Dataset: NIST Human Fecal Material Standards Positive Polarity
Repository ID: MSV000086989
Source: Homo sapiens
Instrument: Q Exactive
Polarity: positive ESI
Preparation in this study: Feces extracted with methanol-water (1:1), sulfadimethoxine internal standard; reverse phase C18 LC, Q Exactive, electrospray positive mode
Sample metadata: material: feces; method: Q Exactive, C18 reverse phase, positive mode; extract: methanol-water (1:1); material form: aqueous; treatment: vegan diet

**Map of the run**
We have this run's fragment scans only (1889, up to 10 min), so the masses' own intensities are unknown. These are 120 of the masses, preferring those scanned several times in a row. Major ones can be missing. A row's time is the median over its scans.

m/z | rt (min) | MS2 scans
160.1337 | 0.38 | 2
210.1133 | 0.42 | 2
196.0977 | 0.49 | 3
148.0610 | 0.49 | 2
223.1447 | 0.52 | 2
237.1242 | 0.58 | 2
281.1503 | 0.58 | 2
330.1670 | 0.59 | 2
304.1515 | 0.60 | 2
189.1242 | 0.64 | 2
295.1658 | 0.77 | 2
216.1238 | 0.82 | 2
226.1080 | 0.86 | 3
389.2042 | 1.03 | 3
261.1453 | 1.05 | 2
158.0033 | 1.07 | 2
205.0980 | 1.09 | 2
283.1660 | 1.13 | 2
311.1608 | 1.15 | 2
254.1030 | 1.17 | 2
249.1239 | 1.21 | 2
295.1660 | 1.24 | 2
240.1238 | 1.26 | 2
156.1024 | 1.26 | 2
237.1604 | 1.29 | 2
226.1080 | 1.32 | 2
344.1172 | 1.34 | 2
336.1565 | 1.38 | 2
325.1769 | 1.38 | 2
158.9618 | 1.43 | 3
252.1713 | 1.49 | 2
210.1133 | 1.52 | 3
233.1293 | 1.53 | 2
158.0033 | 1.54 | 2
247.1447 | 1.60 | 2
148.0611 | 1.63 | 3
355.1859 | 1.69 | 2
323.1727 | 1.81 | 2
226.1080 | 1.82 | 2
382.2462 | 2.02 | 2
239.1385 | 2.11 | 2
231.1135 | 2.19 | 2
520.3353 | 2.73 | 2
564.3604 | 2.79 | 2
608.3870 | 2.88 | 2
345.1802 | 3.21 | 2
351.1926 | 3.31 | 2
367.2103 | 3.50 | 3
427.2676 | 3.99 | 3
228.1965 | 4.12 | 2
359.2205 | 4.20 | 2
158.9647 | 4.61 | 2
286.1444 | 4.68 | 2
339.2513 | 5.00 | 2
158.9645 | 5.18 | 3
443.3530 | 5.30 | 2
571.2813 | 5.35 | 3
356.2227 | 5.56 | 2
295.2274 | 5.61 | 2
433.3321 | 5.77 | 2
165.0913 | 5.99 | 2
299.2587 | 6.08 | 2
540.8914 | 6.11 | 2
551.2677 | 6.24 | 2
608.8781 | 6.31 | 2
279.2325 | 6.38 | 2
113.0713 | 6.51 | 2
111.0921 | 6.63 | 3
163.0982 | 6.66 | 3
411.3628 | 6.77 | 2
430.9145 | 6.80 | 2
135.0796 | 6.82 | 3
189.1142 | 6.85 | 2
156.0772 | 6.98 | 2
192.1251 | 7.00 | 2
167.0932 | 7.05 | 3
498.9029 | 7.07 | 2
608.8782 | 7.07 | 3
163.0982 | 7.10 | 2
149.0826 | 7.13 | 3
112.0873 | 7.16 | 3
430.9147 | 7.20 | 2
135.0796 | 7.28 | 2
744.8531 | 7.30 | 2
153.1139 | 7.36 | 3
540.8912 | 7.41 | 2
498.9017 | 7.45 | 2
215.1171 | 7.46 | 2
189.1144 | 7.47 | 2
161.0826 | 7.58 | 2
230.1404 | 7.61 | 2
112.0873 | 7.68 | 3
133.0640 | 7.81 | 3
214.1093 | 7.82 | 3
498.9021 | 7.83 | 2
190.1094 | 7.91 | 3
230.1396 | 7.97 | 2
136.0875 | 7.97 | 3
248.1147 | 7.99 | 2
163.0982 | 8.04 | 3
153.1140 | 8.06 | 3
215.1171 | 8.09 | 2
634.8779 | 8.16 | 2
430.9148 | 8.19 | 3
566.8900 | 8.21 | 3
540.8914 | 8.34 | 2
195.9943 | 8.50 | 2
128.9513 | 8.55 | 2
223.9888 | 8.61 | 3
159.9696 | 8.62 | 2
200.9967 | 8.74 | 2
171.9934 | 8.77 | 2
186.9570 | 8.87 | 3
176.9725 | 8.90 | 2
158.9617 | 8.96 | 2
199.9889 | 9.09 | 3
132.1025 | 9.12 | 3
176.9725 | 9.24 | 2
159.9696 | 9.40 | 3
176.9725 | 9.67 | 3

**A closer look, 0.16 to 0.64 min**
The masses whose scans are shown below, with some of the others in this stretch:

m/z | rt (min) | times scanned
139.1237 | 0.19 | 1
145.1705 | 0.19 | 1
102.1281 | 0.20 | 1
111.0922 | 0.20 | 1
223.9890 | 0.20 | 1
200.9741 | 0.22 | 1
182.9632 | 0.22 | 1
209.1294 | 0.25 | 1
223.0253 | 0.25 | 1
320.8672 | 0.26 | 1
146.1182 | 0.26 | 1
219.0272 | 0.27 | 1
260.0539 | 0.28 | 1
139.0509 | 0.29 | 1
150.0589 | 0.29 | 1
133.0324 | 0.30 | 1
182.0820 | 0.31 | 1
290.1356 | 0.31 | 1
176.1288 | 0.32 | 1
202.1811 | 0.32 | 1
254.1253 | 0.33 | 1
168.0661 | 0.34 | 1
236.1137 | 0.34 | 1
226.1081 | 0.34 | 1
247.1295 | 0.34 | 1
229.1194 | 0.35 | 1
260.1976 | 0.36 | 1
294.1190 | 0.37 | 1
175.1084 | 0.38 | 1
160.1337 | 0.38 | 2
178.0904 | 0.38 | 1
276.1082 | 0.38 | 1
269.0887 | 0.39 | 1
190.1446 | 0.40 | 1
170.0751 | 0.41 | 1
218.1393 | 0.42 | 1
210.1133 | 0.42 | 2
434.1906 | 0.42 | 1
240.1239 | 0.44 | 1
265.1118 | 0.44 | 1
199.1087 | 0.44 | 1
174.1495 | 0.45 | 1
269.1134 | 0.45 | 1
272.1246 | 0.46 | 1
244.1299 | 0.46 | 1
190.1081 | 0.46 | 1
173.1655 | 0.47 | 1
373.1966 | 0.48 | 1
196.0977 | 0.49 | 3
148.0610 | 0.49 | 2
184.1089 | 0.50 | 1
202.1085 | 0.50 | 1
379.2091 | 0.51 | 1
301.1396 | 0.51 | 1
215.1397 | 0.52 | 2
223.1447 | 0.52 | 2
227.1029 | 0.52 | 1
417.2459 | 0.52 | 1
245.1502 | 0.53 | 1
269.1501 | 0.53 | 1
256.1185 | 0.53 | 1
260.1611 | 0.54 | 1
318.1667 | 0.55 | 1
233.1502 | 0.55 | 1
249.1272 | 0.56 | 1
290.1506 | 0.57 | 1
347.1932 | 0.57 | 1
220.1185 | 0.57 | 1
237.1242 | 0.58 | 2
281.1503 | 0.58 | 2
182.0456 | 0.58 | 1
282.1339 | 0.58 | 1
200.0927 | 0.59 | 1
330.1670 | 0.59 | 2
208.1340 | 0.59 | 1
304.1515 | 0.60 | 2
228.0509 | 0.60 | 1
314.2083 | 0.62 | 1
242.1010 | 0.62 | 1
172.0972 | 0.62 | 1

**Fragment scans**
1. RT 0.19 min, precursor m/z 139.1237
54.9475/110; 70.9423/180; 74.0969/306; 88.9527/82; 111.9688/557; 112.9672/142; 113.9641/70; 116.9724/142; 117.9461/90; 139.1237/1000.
Ion formula probably C8H15N2+. The call may need more than this one scan.

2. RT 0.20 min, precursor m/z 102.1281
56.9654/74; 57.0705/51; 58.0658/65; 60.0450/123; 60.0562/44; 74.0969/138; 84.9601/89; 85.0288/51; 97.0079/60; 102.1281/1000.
C6H16N+; most likely C6H15N as [M+H]+. No structure assigned.

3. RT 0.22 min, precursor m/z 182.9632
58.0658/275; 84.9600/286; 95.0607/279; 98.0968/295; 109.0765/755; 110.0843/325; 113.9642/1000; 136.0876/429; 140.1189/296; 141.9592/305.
Formula: undetermined. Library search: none.

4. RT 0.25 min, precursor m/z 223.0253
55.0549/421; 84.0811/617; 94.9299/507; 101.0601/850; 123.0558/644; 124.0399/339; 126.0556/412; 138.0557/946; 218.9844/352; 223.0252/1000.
By mass alone: 123.0558 C6H7N2O+. Formula: undetermined. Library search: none.

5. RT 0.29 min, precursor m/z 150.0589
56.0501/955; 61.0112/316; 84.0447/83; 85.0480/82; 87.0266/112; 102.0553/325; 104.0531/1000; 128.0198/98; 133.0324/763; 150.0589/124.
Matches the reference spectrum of Methionine. Formula C5H11NO2S, ion [M+H]+, structure C(N)(CCSC)C(=O)O.
Assigned peaks: 150.0589: C5H12NO2S+ (precursor); 133.0324: C5H9O2S+; 104.0531: C4H10NS+; 102.0553: C4H8NO2+; 87.0266: C4H7S+; 84.0447: C4H6NO+; 61.0112: C2H5S+; 56.0501: C3H6N+

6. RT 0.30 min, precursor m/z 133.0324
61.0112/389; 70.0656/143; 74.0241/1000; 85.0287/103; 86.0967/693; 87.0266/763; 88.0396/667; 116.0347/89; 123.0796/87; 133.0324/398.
Elutes with scan 5, and the two masses fit one molecule, C5H11NO2S, as [M+H]+ there and [M+H-NH3]+ here. Without that clue: Neutral losses: CH2O2 to 87.0266, CH4S to 85.0287. By mass alone: 85.0287 C4H5O2+. Formula: undetermined. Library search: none.

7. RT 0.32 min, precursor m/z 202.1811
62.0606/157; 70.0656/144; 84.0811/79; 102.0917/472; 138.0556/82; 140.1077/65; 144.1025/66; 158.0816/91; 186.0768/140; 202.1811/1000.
Ion formula probably C11H24NO2+. Confidence 0.80.
Assigned peaks: 202.1811: C11H24NO2+ (precursor); 144.1025: C7H14NO2+; 140.1077: C8H14NO+; 102.0917: C5H12NO+; 84.0811: C5H10N+; 70.0656: C4H8N+; 62.0606: C2H8NO+

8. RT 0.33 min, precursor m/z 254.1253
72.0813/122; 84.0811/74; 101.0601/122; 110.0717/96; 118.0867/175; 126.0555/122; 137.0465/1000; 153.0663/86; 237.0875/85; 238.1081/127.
[M+NH4]+ of C10H12N4O3; a weak lead is Didanosine, O=c1nc[nH]c2c1ncn2C1CCC(CO)O1 or something close to it. This scan alone may not settle the call. Confidence 0.68.
Assigned peaks: 153.0663: C7H9N2O2+; 137.0465: C5H5N4O+; 126.0555: C6H8NO2+; 118.0867: C5H12NO2+; 110.0717: C5H8N3+; 101.0601: C5H9O2+; 84.0811: C5H10N+; 72.0813: C4H10N+
Ranked candidates for C10H12N4O3 [M+NH4]+: Didanosine, O=c1nc[nH]c2c1ncn2C1CCC(CO)O1 (0.29); something else (0.71)

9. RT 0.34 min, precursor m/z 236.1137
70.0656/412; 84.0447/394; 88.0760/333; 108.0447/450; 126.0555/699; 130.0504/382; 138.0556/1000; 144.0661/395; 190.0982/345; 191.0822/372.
[M+H]+ of C9H17NO6; a weak lead is Methyl 2-acetamido-2-deoxy-glucopyranoside, COC1OC(CO)C(O)C(O)C1NC(C)=O or something close to it. Confidence 0.65. Likely class: Organooxygen compounds.
Assigned peaks: 144.0661: C6H10NO3+; 138.0556: C7H8NO2+; 130.0504: C5H8NO3+; 126.0555: C6H8NO2+; 108.0447: C6H6NO+; 88.0760: C4H10NO+; 84.0447: C4H6NO+; 70.0656: C4H8N+
Ranked candidates for C9H17NO6 [M+H]+: Methyl 2-acetamido-2-deoxy-glucopyranoside, COC1OC(CO)C(O)C(O)C1NC(C)=O (0.19); COC1C(O)C(CO)OC(O)C1NC(C)=O (0.03); something else (0.78)

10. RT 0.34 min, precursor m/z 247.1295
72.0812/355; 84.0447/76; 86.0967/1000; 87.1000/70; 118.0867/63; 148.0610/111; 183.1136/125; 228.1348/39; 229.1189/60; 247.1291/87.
C10H19N2O5+; most likely C10H18N2O5 as [M+H]+. No structure assigned. Confidence 1.00. Likely class: Carboxylic acids and derivatives.
Assigned peaks: 247.1291: C10H19N2O5+ (precursor); 229.1189: C10H17N2O4+; 183.1136: C9H15N2O2+; 148.0610: C5H10NO4+; 118.0867: C5H12NO2+; 86.0967: C5H12N+; 84.0447: C4H6NO+; 72.0812: C4H10N+
Ranked candidates for C10H18N2O5 [M+H]+: Ile-Asp, CCC(C)C(N)C(=O)NC(CC(=O)O)C(=O)O (0.13); Leu-Asp, CC(C)CC(N)C(=O)NC(CC(=O)O)C(=O)O (0.11); Asp-Ile, CCC(C)C(NC(=O)C(N)CC(=O)O)C(=O)O (0.07); something else (0.69)

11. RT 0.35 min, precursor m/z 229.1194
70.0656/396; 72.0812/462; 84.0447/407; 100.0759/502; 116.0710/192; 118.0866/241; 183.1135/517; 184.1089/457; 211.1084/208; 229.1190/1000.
C10H17N2O4+; most likely C10H16N2O4 as [M+H]+. No structure assigned. Confidence 0.78. Likely class: Carboxylic acids and derivatives.
Assigned peaks: 229.1190: C10H17N2O4+ (precursor); 211.1084: C10H15N2O3+; 183.1135: C9H15N2O2+; 118.0866: C5H12NO2+; 116.0710: C5H10NO2+; 100.0759: C5H10NO+; 84.0447: C4H6NO+; 72.0812: C4H10N+; 70.0656: C4H8N+

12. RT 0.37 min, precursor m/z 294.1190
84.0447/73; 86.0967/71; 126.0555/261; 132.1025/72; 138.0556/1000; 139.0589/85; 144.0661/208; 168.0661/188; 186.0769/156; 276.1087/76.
[M+H]+, C11H19NO8, CC(=O)NC1C(O)OC(CO)C(O)C1OC(C)C(=O)O, N-Acetylmuramic Acid [level 2].
Assigned peaks: 276.1087: C11H18NO7+; 186.0769: C8H12NO4+; 168.0661: C8H10NO3+; 144.0661: C6H10NO3+; 138.0556: C7H8NO2+; 126.0555: C6H8NO2+; 84.0447: C4H6NO+

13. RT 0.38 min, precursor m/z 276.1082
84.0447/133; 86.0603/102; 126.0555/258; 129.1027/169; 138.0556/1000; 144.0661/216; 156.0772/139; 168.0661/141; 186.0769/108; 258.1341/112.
Comes out with scan 12, and together they fit one molecule, C11H19NO8, as [M+H]+ there and [M+H-H2O]+ here. [M+H-H2O]+ of C11H19NO8; best candidate, uncertain: N-Acetylmuramic Acid, CC(=O)NC1C(O)OC(CO)C(O)C1OC(C)C(=O)O. Confidence 0.69.
Assigned peaks: 186.0769: C8H12NO4+; 168.0661: C8H10NO3+; 144.0661: C6H10NO3+; 138.0556: C7H8NO2+; 126.0555: C6H8NO2+; 86.0603: C4H8NO+; 84.0447: C4H6NO+
Ranked candidates: N-Acetylmuramic Acid, CC(=O)NC1C(O)OC(CO)C(O)C1OC(C)C(=O)O as [M+H-H2O]+ (0.69); CC(O)=NC1C2OCC(O2)C(O)C1OC(C)C(=O)O as [M+H]+ (0.17); something else (0.14)

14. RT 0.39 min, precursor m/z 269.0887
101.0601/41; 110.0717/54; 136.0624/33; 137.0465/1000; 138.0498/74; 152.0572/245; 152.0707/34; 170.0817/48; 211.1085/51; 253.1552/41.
[M+H]+ of C10H12N4O5; best candidate, uncertain: Inosine, O=c1nc[nH]c2c1ncn2C1OC(CO)C(O)C1O. Confidence 0.68.
Assigned peaks: 170.0817: C8H12NO3+; 137.0465: C5H5N4O+; 110.0717: C5H8N3+; 101.0601: C5H9O2+
Ranked candidates for C10H12N4O5 [M+H]+: Inosine, O=c1nc[nH]c2c1ncn2C1OC(CO)C(O)C1O (0.68); Allopurinol riboside, OCC1OC(n2ncc3c(O)ncnc32)C(O)C1O (0.04); something else (0.28)

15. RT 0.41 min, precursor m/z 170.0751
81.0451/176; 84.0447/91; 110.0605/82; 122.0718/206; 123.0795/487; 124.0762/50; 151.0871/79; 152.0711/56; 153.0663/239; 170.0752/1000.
Likely 2-methyl-5-(methylsulfanylmethyl)pyrimidin-4-amine, CSCc1cnc(C)nc1N (C7H11N3S, [M+H]+). Confidence 0.73.
Assigned peaks: 170.0752: C7H12N3S+ (precursor); 123.0795: C6H9N3+•; 122.0718: C6H8N3+; 81.0451: C4H5N2+
Ranked candidates for C7H11N3S [M+H]+: 2-methyl-5-(methylsulfanylmethyl)pyrimidin-4-amine, CSCc1cnc(C)nc1N (0.73); something else (0.27)

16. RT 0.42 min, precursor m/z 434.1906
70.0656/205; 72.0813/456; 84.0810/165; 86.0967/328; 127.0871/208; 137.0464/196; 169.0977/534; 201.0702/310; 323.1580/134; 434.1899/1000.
C17H32N5O4S2+; most likely C17H31N5O4S2 as [M+H]+. No structure assigned. This scan alone may not settle the call. Confidence 0.81.
Assigned peaks: 434.1899: C17H32N5O4S2+ (precursor); 323.1580: C12H27N4O2S2+; 169.0977: C8H13N2O2+; 127.0871: C6H11N2O+; 86.0967: C5H12N+; 84.0810: C5H10N+; 72.0813: C4H10N+; 70.0656: C4H8N+

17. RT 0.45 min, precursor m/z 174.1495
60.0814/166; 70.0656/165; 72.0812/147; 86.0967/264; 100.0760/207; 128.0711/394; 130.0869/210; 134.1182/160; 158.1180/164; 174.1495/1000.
Composition C9H20NO2+; not identified further. Confidence 0.94.
Assigned peaks: 174.1495: C9H20NO2+ (precursor); 158.1180: C8H16NO2+; 134.1182: C6H16NO2+; 130.0869: C6H12NO2+; 100.0760: C5H10NO+; 86.0967: C5H12N+; 72.0812: C4H10N+; 70.0656: C4H8N+; 60.0814: C3H10N+

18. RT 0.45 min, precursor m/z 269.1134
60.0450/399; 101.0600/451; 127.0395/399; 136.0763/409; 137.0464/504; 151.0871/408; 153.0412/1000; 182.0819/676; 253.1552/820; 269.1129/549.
Composition C12H17N2O5+; not identified further. Confidence 0.90.
Assigned peaks: 269.1129: C12H17N2O5+ (precursor); 182.0819: C9H12NO3+; 151.0871: C8H11N2O+; 136.0763: C8H10NO+; 127.0395: C6H7O3+; 101.0600: C5H9O2+; 60.0450: C2H6NO+

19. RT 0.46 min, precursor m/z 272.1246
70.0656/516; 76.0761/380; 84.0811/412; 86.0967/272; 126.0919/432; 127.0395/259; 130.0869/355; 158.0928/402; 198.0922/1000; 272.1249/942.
Ion formula probably C11H18N3O5+. Confidence 0.55.
Assigned peaks: 272.1249: C11H18N3O5+ (precursor); 158.0928: C6H12N3O2+; 130.0869: C6H12NO2+; 127.0395: C6H7O3+; 126.0919: C7H12NO+; 86.0967: C5H12N+; 84.0811: C5H10N+; 76.0761: C3H10NO+; 70.0656: C4H8N+

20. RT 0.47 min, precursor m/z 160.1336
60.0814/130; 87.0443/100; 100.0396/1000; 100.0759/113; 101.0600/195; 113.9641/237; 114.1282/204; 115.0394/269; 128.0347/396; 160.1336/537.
Ion formula probably C8H18NO2+. Some main peaks are unassigned, so the spectrum may be mixed.

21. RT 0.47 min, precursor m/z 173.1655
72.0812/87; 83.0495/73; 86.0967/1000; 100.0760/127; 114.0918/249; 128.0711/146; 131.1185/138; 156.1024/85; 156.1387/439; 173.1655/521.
C9H21N2O+; most likely C9H20N2O as [M+H]+. No structure assigned. Confidence 0.99. Likely class: Carboximidic acids and derivatives.
Assigned peaks: 173.1655: C9H21N2O+ (precursor); 156.1387: C9H18NO+; 131.1185: C6H15N2O+; 114.0918: C6H12NO+; 100.0760: C5H10NO+; 86.0967: C5H12N+; 83.0495: C5H7O+; 72.0812: C4H10N+

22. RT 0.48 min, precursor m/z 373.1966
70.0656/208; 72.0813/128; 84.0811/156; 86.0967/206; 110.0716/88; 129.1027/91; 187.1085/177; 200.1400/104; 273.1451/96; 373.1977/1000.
By mass alone: 129.1027 C6H13N2O+, 110.0716 C5H8N3+, 86.0967 C5H12N+, 84.0811 C5H10N+, 72.0813 C4H10N+, 70.0656 C4H8N+. Possible markers: 110.0716 (histidine immonium), 86.0967 (leucine or isoleucine immonium), 84.0811 (lysine or pipecolate immonium). Formula: undetermined. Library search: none.

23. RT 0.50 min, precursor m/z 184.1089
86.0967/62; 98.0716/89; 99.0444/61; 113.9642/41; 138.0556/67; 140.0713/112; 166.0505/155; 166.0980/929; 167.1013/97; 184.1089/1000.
Ion formula probably C8H14N3O2+. Confidence 0.63.
Assigned peaks: 184.1089: C8H14N3O2+ (precursor); 166.0980: C8H12N3O+; 140.0713: C7H10NO2+; 138.0556: C7H8NO2+; 99.0444: C5H7O2+; 98.0716: C4H8N3+; 86.0967: C5H12N+

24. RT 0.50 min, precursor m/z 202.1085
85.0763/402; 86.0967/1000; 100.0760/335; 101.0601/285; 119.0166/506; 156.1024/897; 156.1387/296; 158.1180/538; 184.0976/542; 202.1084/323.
Composition C9H16NO4+; not identified further. Confidence 0.93.
Assigned peaks: 202.1084: C9H16NO4+ (precursor); 184.0976: C9H14NO3+; 158.1180: C8H16NO2+; 156.1024: C8H14NO2+; 101.0601: C5H9O2+; 100.0760: C5H10NO+; 86.0967: C5H12N+

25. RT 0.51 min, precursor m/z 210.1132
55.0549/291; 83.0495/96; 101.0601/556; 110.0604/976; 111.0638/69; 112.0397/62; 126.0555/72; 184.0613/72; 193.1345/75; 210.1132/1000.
Composition C11H16NO3+; not identified further. Confidence 0.99.
Assigned peaks: 210.1132: C11H16NO3+ (precursor); 126.0555: C6H8NO2+; 112.0397: C5H6NO2+; 110.0604: C6H8NO+; 101.0601: C5H9O2+; 83.0495: C5H7O+; 55.0549: C4H7+

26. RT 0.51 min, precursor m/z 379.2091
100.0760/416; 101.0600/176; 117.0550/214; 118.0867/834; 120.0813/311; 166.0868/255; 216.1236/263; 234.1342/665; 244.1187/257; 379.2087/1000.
Ion formula probably C16H31N2O8+. Confidence 0.60.
Assigned peaks: 379.2087: C16H31N2O8+ (precursor); 244.1187: C11H18NO5+; 234.1342: C10H20NO5+; 216.1236: C10H18NO4+; 166.0868: C9H12NO2+; 120.0813: C8H10N+; 118.0867: C5H12NO2+; 117.0550: C5H9O3+; 101.0600: C5H9O2+; 100.0760: C5H10NO+

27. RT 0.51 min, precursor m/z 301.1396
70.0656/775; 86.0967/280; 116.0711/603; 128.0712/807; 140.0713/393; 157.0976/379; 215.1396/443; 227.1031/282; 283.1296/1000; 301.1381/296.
C13H21N2O6+; most likely C13H20N2O6 as [M+H]+. No structure assigned. Confidence 0.80.
Assigned peaks: 301.1381: C13H21N2O6+ (precursor); 283.1296: C13H19N2O5+; 227.1031: C10H15N2O4+; 215.1396: C10H19N2O3+; 157.0976: C7H13N2O2+; 140.0713: C7H10NO2+; 128.0712: C6H10NO2+; 116.0711: C5H10NO2+; 86.0967: C5H12N+; 70.0656: C4H8N+

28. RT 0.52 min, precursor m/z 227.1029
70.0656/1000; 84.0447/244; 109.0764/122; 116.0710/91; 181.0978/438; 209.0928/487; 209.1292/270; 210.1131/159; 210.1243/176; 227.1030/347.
Composition C10H15N2O4+; not identified further. Confidence 1.00. Likely class: Carboxylic acids and derivatives.
Assigned peaks: 227.1030: C10H15N2O4+ (precursor); 209.0928: C10H13N2O3+; 181.0978: C9H13N2O2+; 116.0710: C5H10NO2+; 109.0764: C6H9N2+; 84.0447: C4H6NO+; 70.0656: C4H8N+

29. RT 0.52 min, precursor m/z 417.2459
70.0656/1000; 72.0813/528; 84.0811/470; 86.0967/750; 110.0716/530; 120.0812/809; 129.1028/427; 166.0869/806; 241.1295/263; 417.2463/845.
By mass alone: 166.0869 C9H12NO2+, 129.1028 C6H13N2O+, 120.0812 C8H10N+, 110.0716 C5H8N3+, 86.0967 C5H12N+, 84.0811 C5H10N+, 72.0813 C4H10N+, 70.0656 C4H8N+. Possible markers: 120.0812 (phenylalanine immonium), 110.0716 (histidine immonium), 86.0967 (leucine or isoleucine immonium). Formula: undetermined. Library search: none.

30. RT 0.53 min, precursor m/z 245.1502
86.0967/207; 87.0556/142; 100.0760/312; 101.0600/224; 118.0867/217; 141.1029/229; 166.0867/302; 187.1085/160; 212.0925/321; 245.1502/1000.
Composition C11H21N2O4+; not identified further. Confidence 0.99. Likely class: Carboxylic acids and derivatives.
Assigned peaks: 245.1502: C11H21N2O4+ (precursor); 187.1085: C8H15N2O3+; 166.0867: C9H12NO2+; 141.1029: C7H13N2O+; 118.0867: C5H12NO2+; 101.0600: C5H9O2+; 100.0760: C5H10NO+; 87.0556: C3H7N2O+; 86.0967: C5H12N+

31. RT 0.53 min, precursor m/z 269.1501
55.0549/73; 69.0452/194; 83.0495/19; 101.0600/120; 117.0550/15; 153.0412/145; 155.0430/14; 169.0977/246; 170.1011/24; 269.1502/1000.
Ion formula probably C13H21N2O4+. Confidence 0.69.
Assigned peaks: 269.1502: C13H21N2O4+ (precursor); 169.0977: C8H13N2O2+; 117.0550: C5H9O3+; 101.0600: C5H9O2+; 83.0495: C5H7O+; 69.0452: C3H5N2+; 55.0549: C4H7+
Ranked candidates for C13H21N2O4 [M]+: O=C(O)CCCCn1cc[n+](CCCCC(=O)O)c1 (in silico) (0.17); something else (0.83)

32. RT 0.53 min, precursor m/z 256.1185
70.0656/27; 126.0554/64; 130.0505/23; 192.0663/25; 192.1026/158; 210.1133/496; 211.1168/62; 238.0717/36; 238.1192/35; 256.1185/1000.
C12H18NO5+; most likely C12H17NO5 as [M+H]+. No structure assigned. Confidence 0.91. Likely class: Carboxylic acids and derivatives.
Assigned peaks: 256.1185: C12H18NO5+ (precursor); 210.1133: C11H16NO3+; 192.1026: C11H14NO2+; 192.0663: C10H10NO3+; 130.0505: C5H8NO3+; 126.0554: C6H8NO2+; 70.0656: C4H8N+

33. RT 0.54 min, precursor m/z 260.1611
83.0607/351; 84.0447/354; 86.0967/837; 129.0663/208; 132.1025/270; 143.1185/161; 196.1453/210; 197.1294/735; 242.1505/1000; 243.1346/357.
C11H22N3O4+; most likely C11H21N3O4 as [M+H]+. No structure assigned. Confidence 0.99. Likely class: Carboxylic acids and derivatives.
Assigned peaks: 243.1346: C11H19N2O4+; 242.1505: C11H20N3O3+; 197.1294: C10H17N2O2+; 196.1453: C10H18N3O+; 143.1185: C7H15N2O+; 132.1025: C6H14NO2+; 129.0663: C5H9N2O2+; 86.0967: C5H12N+; 84.0447: C4H6NO+; 83.0607: C4H7N2+
Ranked candidates for C11H21N3O4 [M+H]+: Gln-Ile, CCC(C)C(NC(=O)C(N)CCC(N)=O)C(=O)O (0.10); Gln-Leu, CC(C)CC(NC(=O)C(N)CCC(N)=O)C(=O)O (0.06); something else (0.84)

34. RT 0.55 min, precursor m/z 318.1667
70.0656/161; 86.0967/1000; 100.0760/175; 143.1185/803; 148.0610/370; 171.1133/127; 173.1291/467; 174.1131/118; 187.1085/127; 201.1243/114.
C13H24N3O6+; most likely C13H23N3O6 as [M+H]+. No structure assigned. Confidence 0.98.
Assigned peaks: 201.1243: C9H17N2O3+; 187.1085: C8H15N2O3+; 174.1131: C8H16NO3+; 173.1291: C8H17N2O2+; 171.1133: C8H15N2O2+; 148.0610: C5H10NO4+; 143.1185: C7H15N2O+; 100.0760: C5H10NO+; 86.0967: C5H12N+; 70.0656: C4H8N+

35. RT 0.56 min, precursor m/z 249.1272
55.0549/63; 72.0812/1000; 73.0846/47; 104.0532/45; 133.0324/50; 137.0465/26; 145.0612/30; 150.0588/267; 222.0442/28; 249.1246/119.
Level 2: C10H20N2O3S | [M+H]+ | NC(C(=O)NC(CCSC)C(=O)O)C(C)C.
Assigned peaks: 150.0588: C5H12NO2S+ (piece *NC(CCSC)C(=O)O); 133.0324: C5H9O2S+ (piece *C(CCSC)C(=O)O); 104.0532: C4H10NS+; 72.0812: C4H10N+ valine immonium; 55.0549: C4H7+

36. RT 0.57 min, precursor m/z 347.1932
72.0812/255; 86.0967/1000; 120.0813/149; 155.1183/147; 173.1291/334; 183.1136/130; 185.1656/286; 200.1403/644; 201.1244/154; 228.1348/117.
C14H27N4O6+; most likely C14H26N4O6 as [M+H]+. No structure assigned. Confidence 0.98.
Assigned peaks: 228.1348: C10H18N3O3+; 201.1244: C9H17N2O3+; 200.1403: C9H18N3O2+; 185.1656: C10H21N2O+; 183.1136: C9H15N2O2+; 173.1291: C8H17N2O2+; 155.1183: C8H15N2O+; 120.0813: C8H10N+; 86.0967: C5H12N+; 72.0812: C4H10N+

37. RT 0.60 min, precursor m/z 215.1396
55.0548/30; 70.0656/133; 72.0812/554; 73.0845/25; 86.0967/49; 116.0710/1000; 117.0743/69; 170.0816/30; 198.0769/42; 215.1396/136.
Level 2: Valylproline | C10H18N2O3 | [M+H]+ | CC(C)C(N)C(=O)N1CCCC1C(=O)O.
Assigned peaks: 215.1396: C10H19N2O3+ (precursor); 170.0816: C8H12NO3+; 116.0710: C5H10NO2+ (piece *N1CCCC1C(=O)O); 86.0967: C5H12N+; 72.0812: C4H10N+ valine immonium; 70.0656: C4H8N+ pyrrolinium (proline/pyrrolidine immonium); 55.0548: C4H7+

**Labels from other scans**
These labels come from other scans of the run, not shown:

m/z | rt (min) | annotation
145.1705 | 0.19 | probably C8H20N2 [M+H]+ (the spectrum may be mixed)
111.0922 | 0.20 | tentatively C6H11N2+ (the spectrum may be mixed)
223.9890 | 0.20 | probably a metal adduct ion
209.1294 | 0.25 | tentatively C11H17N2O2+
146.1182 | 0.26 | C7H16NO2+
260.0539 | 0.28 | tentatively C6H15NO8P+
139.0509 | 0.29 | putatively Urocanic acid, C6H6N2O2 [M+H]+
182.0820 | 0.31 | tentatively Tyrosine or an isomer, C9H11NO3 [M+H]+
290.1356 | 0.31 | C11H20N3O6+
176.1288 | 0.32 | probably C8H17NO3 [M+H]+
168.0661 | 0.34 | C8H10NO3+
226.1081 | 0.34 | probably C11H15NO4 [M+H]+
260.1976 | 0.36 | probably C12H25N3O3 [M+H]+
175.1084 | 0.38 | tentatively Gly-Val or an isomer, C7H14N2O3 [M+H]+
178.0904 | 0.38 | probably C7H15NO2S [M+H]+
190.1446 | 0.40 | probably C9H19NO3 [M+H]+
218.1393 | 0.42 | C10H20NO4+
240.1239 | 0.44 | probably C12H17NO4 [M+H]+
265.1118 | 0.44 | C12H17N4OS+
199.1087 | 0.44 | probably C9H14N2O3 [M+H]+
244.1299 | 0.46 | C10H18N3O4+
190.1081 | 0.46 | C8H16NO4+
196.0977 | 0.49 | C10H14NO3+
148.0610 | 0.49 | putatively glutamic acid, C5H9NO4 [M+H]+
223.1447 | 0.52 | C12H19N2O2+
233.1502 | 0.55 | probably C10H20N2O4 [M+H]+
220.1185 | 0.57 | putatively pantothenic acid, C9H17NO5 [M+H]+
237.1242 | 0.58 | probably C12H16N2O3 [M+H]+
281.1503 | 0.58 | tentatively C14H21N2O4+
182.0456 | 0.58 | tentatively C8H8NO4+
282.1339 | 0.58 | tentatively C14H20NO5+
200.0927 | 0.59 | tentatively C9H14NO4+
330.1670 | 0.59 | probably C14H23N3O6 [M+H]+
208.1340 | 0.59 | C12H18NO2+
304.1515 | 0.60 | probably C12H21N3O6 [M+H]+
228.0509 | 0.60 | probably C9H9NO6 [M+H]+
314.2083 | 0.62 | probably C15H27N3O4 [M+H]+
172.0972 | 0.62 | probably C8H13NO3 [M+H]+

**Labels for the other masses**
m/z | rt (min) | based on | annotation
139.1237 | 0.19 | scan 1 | tentatively C8H15N2+
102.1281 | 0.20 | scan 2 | probably C6H15N [M+H]+
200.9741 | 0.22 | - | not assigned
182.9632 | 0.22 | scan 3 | not assigned
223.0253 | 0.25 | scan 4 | not assigned
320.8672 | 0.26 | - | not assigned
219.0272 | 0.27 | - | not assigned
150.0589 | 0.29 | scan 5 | putatively Methionine, C5H11NO2S [M+H]+
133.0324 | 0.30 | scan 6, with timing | probably [M+H-NH3]+ of the molecule that gives 150.0589 (putatively Methionine)
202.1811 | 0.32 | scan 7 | tentatively C11H24NO2+
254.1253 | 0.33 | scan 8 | tentatively Didanosine or an isomer, C10H12N4O3 [M+NH4]+
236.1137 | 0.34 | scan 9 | tentatively Methyl 2-acetamido-2-deoxy-glucopyranoside or an isomer, C9H17NO6 [M+H]+
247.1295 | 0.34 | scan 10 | probably C10H18N2O5 [M+H]+
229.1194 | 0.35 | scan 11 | probably C10H16N2O4 [M+H]+
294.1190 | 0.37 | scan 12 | putatively N-Acetylmuramic Acid, C11H19NO8 [M+H]+
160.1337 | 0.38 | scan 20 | tentatively C8H18NO2+ (the spectrum may be mixed)
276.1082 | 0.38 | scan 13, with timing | probably [M+H-H2O]+ of the molecule that gives 294.1190 (putatively N-Acetylmuramic Acid)
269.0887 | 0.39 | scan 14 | tentatively Inosine, C10H12N4O5 [M+H]+
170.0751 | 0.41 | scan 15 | likely 2-methyl-5-(methylsulfanylmethyl)pyrimidin-4-amine, C7H11N3S [M+H]+
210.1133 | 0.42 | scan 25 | C11H16NO3+
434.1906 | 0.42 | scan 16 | probably C17H31N5O4S2 [M+H]+
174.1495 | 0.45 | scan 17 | C9H20NO2+
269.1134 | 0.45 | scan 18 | C12H17N2O5+
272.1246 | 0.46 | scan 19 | tentatively C11H18N3O5+
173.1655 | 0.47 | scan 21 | probably C9H20N2O [M+H]+
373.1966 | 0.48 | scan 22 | not assigned
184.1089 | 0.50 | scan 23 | tentatively C8H14N3O2+
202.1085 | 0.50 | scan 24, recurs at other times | C9H16NO4+ (perhaps background, or a peak's tail)
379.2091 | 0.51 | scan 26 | tentatively C16H31N2O8+
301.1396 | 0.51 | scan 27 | probably C13H20N2O6 [M+H]+
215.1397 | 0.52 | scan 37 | putatively Valylproline, C10H18N2O3 [M+H]+
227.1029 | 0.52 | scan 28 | C10H15N2O4+
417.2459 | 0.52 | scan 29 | not assigned
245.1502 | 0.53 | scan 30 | C11H21N2O4+
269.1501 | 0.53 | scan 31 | tentatively C13H21N2O4+
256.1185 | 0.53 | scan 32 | probably C12H17NO5 [M+H]+
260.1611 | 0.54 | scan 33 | probably C11H21N3O4 [M+H]+
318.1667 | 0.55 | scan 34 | probably C13H23N3O6 [M+H]+
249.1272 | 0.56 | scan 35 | putatively CSCCC(NC(=O)C(N)C(C)C)C(=O)O, C10H20N2O3S [M+H]+
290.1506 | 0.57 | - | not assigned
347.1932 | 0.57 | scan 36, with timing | probably [M+NH4]+ of the molecule that gives 330.1670 (C14H23N3O6)
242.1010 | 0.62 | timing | probably [M+Na]+ of the molecule that gives 220.1185 (putatively pantothenic acid)

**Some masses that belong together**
- At 0.29 min, 2 masses probably come from one molecule, putatively Methionine (C5H11NO2S): 150.0589 [M+H]+ and 133.0324 [M+H-NH3]+.
- At 0.37 min, 2 masses probably come from one molecule, putatively N-Acetylmuramic Acid (C11H19NO8): 294.1190 [M+H]+ and 276.1082 [M+H-H2O]+.
- At 0.57 min, 2 masses probably come from one molecule, putatively pantothenic acid (C9H17NO5): 220.1185 [M+H]+ and 242.1010 [M+Na]+.
- At 0.59 min, 2 masses probably come from one molecule, C14H23N3O6: 330.1670 [M+H]+ and 347.1932 [M+NH4]+.